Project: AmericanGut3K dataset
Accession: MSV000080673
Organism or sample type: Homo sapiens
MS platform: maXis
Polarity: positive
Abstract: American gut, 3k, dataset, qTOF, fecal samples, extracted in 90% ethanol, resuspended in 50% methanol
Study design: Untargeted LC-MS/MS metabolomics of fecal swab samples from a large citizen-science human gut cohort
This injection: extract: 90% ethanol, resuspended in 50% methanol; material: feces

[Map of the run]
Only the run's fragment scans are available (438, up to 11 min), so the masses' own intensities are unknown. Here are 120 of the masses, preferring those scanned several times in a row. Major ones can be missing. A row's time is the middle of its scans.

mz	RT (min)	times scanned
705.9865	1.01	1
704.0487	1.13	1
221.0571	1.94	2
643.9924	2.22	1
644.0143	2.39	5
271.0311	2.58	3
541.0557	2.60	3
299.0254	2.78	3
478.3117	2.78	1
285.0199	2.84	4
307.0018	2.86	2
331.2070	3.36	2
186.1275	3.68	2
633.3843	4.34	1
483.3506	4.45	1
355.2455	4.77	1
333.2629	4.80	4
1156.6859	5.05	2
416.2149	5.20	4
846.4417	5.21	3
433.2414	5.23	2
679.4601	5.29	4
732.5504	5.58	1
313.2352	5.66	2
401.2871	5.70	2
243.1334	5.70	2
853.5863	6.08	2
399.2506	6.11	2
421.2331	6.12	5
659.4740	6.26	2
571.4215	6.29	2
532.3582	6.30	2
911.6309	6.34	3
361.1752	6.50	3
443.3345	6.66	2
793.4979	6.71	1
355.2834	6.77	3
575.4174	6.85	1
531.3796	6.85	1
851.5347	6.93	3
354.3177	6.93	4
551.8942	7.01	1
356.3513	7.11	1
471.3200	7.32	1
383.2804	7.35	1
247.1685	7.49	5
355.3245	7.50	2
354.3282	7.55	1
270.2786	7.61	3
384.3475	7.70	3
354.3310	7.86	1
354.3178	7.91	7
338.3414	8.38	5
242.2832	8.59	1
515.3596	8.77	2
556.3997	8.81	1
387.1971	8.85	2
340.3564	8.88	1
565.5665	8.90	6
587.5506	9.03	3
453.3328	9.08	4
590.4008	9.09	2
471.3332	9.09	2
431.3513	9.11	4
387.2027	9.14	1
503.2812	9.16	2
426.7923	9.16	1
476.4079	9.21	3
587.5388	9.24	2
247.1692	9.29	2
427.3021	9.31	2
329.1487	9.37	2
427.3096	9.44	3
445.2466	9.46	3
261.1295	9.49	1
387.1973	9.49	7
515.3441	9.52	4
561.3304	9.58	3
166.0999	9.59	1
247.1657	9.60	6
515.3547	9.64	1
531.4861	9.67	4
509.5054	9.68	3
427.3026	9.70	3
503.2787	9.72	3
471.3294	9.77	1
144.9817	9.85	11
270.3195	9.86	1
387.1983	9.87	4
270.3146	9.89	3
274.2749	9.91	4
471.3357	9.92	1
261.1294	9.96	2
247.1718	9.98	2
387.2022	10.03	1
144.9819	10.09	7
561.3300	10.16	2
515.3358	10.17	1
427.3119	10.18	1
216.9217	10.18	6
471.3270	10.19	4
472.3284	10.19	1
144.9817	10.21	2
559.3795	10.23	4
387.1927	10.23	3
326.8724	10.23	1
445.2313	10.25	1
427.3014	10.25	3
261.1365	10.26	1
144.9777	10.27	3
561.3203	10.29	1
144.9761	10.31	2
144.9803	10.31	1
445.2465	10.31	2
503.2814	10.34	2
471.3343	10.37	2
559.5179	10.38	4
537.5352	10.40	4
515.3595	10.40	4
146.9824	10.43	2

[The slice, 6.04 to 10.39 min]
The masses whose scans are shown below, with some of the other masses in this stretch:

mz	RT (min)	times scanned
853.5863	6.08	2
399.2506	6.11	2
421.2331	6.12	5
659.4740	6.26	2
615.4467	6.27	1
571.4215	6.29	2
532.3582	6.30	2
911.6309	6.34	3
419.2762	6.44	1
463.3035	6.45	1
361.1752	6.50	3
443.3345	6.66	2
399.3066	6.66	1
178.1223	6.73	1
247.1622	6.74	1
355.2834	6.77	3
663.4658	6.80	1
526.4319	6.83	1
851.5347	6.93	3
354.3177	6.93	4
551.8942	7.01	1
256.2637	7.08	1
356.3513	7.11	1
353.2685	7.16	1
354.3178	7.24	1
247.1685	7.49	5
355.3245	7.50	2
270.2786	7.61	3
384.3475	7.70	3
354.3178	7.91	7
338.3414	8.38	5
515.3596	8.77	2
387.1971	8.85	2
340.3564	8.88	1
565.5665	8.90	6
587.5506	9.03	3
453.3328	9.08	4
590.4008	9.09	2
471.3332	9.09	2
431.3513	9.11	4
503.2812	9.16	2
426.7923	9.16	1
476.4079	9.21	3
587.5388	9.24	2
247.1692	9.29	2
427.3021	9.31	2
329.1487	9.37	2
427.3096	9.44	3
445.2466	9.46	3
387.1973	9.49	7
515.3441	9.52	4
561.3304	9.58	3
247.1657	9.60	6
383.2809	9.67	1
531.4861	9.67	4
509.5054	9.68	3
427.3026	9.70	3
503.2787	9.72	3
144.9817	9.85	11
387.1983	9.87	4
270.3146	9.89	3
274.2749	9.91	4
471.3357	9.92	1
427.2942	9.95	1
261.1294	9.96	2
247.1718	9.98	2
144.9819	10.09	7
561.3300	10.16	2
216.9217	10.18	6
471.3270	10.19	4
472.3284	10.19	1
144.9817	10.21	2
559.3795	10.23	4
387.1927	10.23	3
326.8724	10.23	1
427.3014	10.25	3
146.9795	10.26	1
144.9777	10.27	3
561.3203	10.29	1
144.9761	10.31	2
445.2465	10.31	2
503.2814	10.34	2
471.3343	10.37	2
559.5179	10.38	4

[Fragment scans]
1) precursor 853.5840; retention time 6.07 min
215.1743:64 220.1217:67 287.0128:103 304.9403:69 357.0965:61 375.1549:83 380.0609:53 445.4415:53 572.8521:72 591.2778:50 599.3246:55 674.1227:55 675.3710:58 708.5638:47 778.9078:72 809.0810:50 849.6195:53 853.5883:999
Tentative composition C42H86NaO15+. Another ion of the same compound would help confirm this.

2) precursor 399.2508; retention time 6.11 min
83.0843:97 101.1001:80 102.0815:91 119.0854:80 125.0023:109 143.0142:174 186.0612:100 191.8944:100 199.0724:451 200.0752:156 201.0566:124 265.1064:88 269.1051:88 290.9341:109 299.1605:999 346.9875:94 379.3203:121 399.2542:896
Low-mass fragments fit 119.0854 C9H11+. No confident formula. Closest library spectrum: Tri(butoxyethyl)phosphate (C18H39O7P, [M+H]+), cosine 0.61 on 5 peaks; too weak to name it.

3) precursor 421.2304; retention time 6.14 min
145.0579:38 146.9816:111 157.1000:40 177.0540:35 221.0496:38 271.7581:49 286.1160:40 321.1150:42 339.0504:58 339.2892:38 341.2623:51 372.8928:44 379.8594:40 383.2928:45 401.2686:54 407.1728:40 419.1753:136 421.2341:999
Ion formula C18H39NaO7P+; adduct and structure open. A better scan would help confirm this.

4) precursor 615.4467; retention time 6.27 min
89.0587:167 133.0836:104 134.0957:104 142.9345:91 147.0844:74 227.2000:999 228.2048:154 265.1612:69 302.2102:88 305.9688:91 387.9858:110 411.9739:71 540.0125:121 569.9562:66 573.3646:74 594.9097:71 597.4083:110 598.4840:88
Low-mass fragments fit 134.0957 C9H12N+, 89.0587 C4H9O2+. Commonly read as 89.0587 (polyethylene glycol unit), though other structures fit. No confident formula. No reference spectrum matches.

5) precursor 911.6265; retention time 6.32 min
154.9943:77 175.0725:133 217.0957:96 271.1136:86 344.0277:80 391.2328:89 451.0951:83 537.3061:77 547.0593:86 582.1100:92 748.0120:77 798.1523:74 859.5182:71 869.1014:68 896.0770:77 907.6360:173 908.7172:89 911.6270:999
Tentative composition C45H92NaO16+. Another ion of the same compound would help confirm this.

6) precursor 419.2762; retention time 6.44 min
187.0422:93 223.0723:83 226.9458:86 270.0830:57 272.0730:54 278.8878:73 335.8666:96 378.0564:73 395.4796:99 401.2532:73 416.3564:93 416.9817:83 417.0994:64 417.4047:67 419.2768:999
Tentative composition C25H39O5+. A better scan would help confirm this.

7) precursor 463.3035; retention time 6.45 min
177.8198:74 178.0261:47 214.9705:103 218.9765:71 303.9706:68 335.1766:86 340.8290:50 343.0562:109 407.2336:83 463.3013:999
Tentative composition C25H44NaO6+. Another ion of the same compound would help confirm this.

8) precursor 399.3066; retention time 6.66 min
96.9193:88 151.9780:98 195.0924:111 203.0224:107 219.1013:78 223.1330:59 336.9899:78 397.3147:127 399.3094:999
Tentative composition C21H44NaO5+. Another ion of the same compound would help confirm this.

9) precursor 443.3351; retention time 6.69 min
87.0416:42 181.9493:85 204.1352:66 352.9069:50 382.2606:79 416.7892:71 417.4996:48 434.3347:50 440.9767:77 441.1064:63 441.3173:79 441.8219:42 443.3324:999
Tentative composition C23H48NaO6+. Another ion of the same compound would help confirm this.

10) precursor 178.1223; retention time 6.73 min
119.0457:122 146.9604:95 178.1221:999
Ion formula C11H16NO+; adduct and structure open. A better scan would help confirm this.

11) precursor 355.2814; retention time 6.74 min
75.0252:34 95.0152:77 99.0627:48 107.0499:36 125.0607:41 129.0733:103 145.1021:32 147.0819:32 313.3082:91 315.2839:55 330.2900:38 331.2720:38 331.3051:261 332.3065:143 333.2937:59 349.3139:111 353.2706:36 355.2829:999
Tentative composition C19H40NaO4+. Another ion of the same compound would help confirm this.

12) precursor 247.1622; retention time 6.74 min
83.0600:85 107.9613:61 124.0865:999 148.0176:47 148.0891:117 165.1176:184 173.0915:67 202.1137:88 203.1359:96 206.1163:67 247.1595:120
The ion at 124.0865 would be the monomer if this is a proton-bound dimer. Low-mass fragments fit 173.0915 C7H13N2O3+. No confident formula. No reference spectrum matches.

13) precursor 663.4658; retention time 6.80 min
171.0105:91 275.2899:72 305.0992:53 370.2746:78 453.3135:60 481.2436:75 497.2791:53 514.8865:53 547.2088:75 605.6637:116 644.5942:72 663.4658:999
Tentative composition C33H68NaO11+. Another ion of the same compound would help confirm this.

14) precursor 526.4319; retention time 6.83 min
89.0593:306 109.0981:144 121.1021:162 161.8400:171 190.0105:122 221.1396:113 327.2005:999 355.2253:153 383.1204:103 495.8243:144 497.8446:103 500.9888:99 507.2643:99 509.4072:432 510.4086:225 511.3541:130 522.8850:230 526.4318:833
Ion formula C27H60NO8+; adduct and structure open. A better scan would help confirm this.

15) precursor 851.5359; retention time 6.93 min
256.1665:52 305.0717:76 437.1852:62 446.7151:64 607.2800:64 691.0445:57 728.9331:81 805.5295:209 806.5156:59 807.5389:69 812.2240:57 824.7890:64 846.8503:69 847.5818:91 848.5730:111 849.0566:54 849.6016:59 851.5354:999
Losses from the precursor: CH3NO to 806.5156, CH2O2 to 805.5295. No confident formula. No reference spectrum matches.

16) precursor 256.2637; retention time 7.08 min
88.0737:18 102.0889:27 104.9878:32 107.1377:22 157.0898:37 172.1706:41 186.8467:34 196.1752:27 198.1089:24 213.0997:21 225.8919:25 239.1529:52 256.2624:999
Ion formula C16H34NO+; adduct and structure open. A better scan would help confirm this.

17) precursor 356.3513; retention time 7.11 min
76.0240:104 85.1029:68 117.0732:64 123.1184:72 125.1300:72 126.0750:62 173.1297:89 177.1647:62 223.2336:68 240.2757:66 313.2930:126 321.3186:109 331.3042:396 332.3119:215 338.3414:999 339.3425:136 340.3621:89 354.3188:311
C22H46NO2+; most likely C22H45NO2 as [M+H]+. No structure assigned.

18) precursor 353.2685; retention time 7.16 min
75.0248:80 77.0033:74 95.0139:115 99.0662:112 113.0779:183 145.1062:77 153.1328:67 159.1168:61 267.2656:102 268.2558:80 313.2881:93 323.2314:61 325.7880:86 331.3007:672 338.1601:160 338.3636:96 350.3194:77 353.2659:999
Tentative composition C19H38NaO4+. Another ion of the same compound would help confirm this.

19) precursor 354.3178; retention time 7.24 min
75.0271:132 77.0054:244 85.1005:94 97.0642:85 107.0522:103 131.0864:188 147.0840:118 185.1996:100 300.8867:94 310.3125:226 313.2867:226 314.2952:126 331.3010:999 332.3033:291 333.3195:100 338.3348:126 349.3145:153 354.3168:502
Low-mass fragments fit 85.1005 C6H13+. No confident formula. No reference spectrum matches.

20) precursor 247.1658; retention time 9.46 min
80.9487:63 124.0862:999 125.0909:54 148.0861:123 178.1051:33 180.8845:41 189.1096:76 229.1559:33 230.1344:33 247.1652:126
Ion formula C12H19N6+; adduct and structure open. A better scan would help confirm this. (p = 0.96).
Annotated peaks:
- 247.1652 = C12H19N6+ (precursor)
- 148.0861 = C8H10N3+
- 124.0862 = C6H10N3+

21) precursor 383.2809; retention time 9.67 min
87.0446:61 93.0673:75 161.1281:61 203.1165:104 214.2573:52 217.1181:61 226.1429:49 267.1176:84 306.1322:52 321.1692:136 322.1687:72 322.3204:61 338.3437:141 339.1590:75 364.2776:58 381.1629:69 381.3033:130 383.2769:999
Tentative composition C22H39O5+. A better scan would help confirm this.

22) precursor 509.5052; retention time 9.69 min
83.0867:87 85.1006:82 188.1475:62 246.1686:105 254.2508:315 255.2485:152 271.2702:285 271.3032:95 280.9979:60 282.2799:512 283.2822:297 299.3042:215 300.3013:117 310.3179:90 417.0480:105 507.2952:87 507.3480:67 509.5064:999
Tentative composition C32H65N2O2+.

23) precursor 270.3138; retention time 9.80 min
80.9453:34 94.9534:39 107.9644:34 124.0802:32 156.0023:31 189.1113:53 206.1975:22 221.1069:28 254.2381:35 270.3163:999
Tentative composition C18H40N+. A better scan would help confirm this.

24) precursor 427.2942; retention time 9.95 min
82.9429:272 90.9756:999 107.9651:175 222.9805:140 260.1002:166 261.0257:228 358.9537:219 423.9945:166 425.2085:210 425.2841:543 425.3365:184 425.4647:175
Tentative composition C26H39N2O3+. A better scan would help confirm this.

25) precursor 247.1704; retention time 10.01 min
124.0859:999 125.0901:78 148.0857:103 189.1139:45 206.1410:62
Tentative composition C16H23O2+. A better scan would help confirm this. Some main peaks are unassigned, so the spectrum may be mixed.

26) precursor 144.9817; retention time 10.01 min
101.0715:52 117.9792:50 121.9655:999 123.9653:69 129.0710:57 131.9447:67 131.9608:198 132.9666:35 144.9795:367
Likely inorganic or metal-containing ion. (p = 0.80)

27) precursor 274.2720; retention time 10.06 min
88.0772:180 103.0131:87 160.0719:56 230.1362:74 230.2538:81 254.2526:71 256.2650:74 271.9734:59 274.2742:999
Tentative composition C16H36NO2+. A better scan would help confirm this.

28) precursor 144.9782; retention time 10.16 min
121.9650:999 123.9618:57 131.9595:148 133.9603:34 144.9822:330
Likely inorganic or metal-containing ion. (p = 0.80)

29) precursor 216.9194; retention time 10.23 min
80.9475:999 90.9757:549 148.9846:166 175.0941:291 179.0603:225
Likely inorganic or metal-containing ion. (p = 0.80)

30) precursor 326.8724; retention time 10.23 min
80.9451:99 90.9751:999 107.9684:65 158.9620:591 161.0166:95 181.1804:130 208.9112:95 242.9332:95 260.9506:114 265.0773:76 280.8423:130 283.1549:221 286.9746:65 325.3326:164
Likely inorganic or metal-containing ion. A better scan would help confirm this. (p = 0.78)

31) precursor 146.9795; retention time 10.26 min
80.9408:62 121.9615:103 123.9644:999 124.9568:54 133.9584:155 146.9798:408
Likely inorganic or metal-containing ion. (p = 0.80)

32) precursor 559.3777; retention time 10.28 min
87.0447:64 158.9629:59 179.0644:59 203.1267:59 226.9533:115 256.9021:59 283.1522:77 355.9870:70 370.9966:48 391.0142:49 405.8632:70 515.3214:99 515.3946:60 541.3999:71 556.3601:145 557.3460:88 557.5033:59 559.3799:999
Low-mass fragments fit 87.0447 C4H7O2+. No confident formula. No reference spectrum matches.

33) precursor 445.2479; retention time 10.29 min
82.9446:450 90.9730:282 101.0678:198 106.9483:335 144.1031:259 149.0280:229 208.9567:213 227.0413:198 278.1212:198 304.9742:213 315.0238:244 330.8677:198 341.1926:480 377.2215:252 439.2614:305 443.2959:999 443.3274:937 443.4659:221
Tentative composition C28H33N2O3+. A better scan would help confirm this.

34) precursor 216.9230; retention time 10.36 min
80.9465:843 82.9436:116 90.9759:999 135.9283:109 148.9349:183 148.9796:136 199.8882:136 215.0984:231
Probably not a sample metabolite as such: salt cluster ion, C2H2O4ClNa4+. (p = 0.97)

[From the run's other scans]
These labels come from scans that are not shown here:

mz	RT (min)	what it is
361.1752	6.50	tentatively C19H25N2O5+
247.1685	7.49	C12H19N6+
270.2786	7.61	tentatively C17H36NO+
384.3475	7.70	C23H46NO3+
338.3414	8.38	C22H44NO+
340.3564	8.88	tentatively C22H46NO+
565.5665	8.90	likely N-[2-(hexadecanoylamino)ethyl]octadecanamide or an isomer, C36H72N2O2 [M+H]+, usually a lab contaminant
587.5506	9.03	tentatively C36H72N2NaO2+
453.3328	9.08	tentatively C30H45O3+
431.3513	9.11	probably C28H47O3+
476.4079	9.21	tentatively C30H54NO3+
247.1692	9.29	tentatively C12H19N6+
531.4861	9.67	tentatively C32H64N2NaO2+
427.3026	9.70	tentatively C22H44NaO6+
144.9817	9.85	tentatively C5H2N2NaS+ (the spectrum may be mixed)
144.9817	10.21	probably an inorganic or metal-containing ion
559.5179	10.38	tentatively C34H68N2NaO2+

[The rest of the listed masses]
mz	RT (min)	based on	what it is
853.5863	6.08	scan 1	tentatively C42H86NaO15+
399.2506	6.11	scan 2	not assigned
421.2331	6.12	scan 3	probably C18H39NaO7P+
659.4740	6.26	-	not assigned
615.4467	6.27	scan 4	not assigned
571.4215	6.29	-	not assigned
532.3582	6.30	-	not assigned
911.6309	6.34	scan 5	tentatively C45H92NaO16+
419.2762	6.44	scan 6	tentatively C25H39O5+
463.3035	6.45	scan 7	tentatively C25H44NaO6+
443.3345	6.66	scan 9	tentatively C23H48NaO6+
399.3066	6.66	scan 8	tentatively C21H44NaO5+
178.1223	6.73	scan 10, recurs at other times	probably C11H16NO+ (perhaps background, or a peak's tail)
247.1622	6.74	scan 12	not assigned
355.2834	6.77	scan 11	tentatively C19H40NaO4+
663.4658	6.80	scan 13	tentatively C33H68NaO11+
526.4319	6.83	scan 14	probably C27H60NO8+
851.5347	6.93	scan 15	not assigned
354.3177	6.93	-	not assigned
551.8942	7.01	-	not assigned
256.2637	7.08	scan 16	probably C16H34NO+
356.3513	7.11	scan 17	probably C22H45NO2 [M+H]+
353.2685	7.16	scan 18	tentatively C19H38NaO4+
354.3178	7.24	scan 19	not assigned
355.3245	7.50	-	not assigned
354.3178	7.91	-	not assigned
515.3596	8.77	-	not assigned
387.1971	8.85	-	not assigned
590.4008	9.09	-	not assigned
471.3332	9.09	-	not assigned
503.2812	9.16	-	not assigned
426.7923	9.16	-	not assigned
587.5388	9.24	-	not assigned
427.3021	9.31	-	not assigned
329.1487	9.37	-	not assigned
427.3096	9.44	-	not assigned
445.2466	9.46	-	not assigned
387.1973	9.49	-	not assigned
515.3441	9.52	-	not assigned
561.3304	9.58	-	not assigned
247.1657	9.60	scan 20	probably C12H19N6+
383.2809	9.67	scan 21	tentatively C22H39O5+
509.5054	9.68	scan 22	tentatively C32H65N2O2+
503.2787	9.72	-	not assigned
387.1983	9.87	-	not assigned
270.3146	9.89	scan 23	tentatively C18H40N+
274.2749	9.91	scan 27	tentatively C16H36NO2+
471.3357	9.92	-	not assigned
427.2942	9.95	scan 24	tentatively C26H39N2O3+
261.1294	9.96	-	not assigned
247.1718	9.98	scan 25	tentatively C16H23O2+ (the spectrum may be mixed)
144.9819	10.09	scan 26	probably an inorganic or metal-containing ion
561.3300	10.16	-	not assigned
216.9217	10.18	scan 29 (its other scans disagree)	probably an inorganic or metal-containing ion
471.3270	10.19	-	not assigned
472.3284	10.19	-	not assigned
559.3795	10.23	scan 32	not assigned
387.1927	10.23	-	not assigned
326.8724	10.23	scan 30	probably an inorganic or metal-containing ion
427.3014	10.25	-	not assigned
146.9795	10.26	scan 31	probably an inorganic or metal-containing ion
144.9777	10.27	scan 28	probably an inorganic or metal-containing ion
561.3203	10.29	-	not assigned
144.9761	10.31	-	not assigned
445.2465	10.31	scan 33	tentatively C28H33N2O3+
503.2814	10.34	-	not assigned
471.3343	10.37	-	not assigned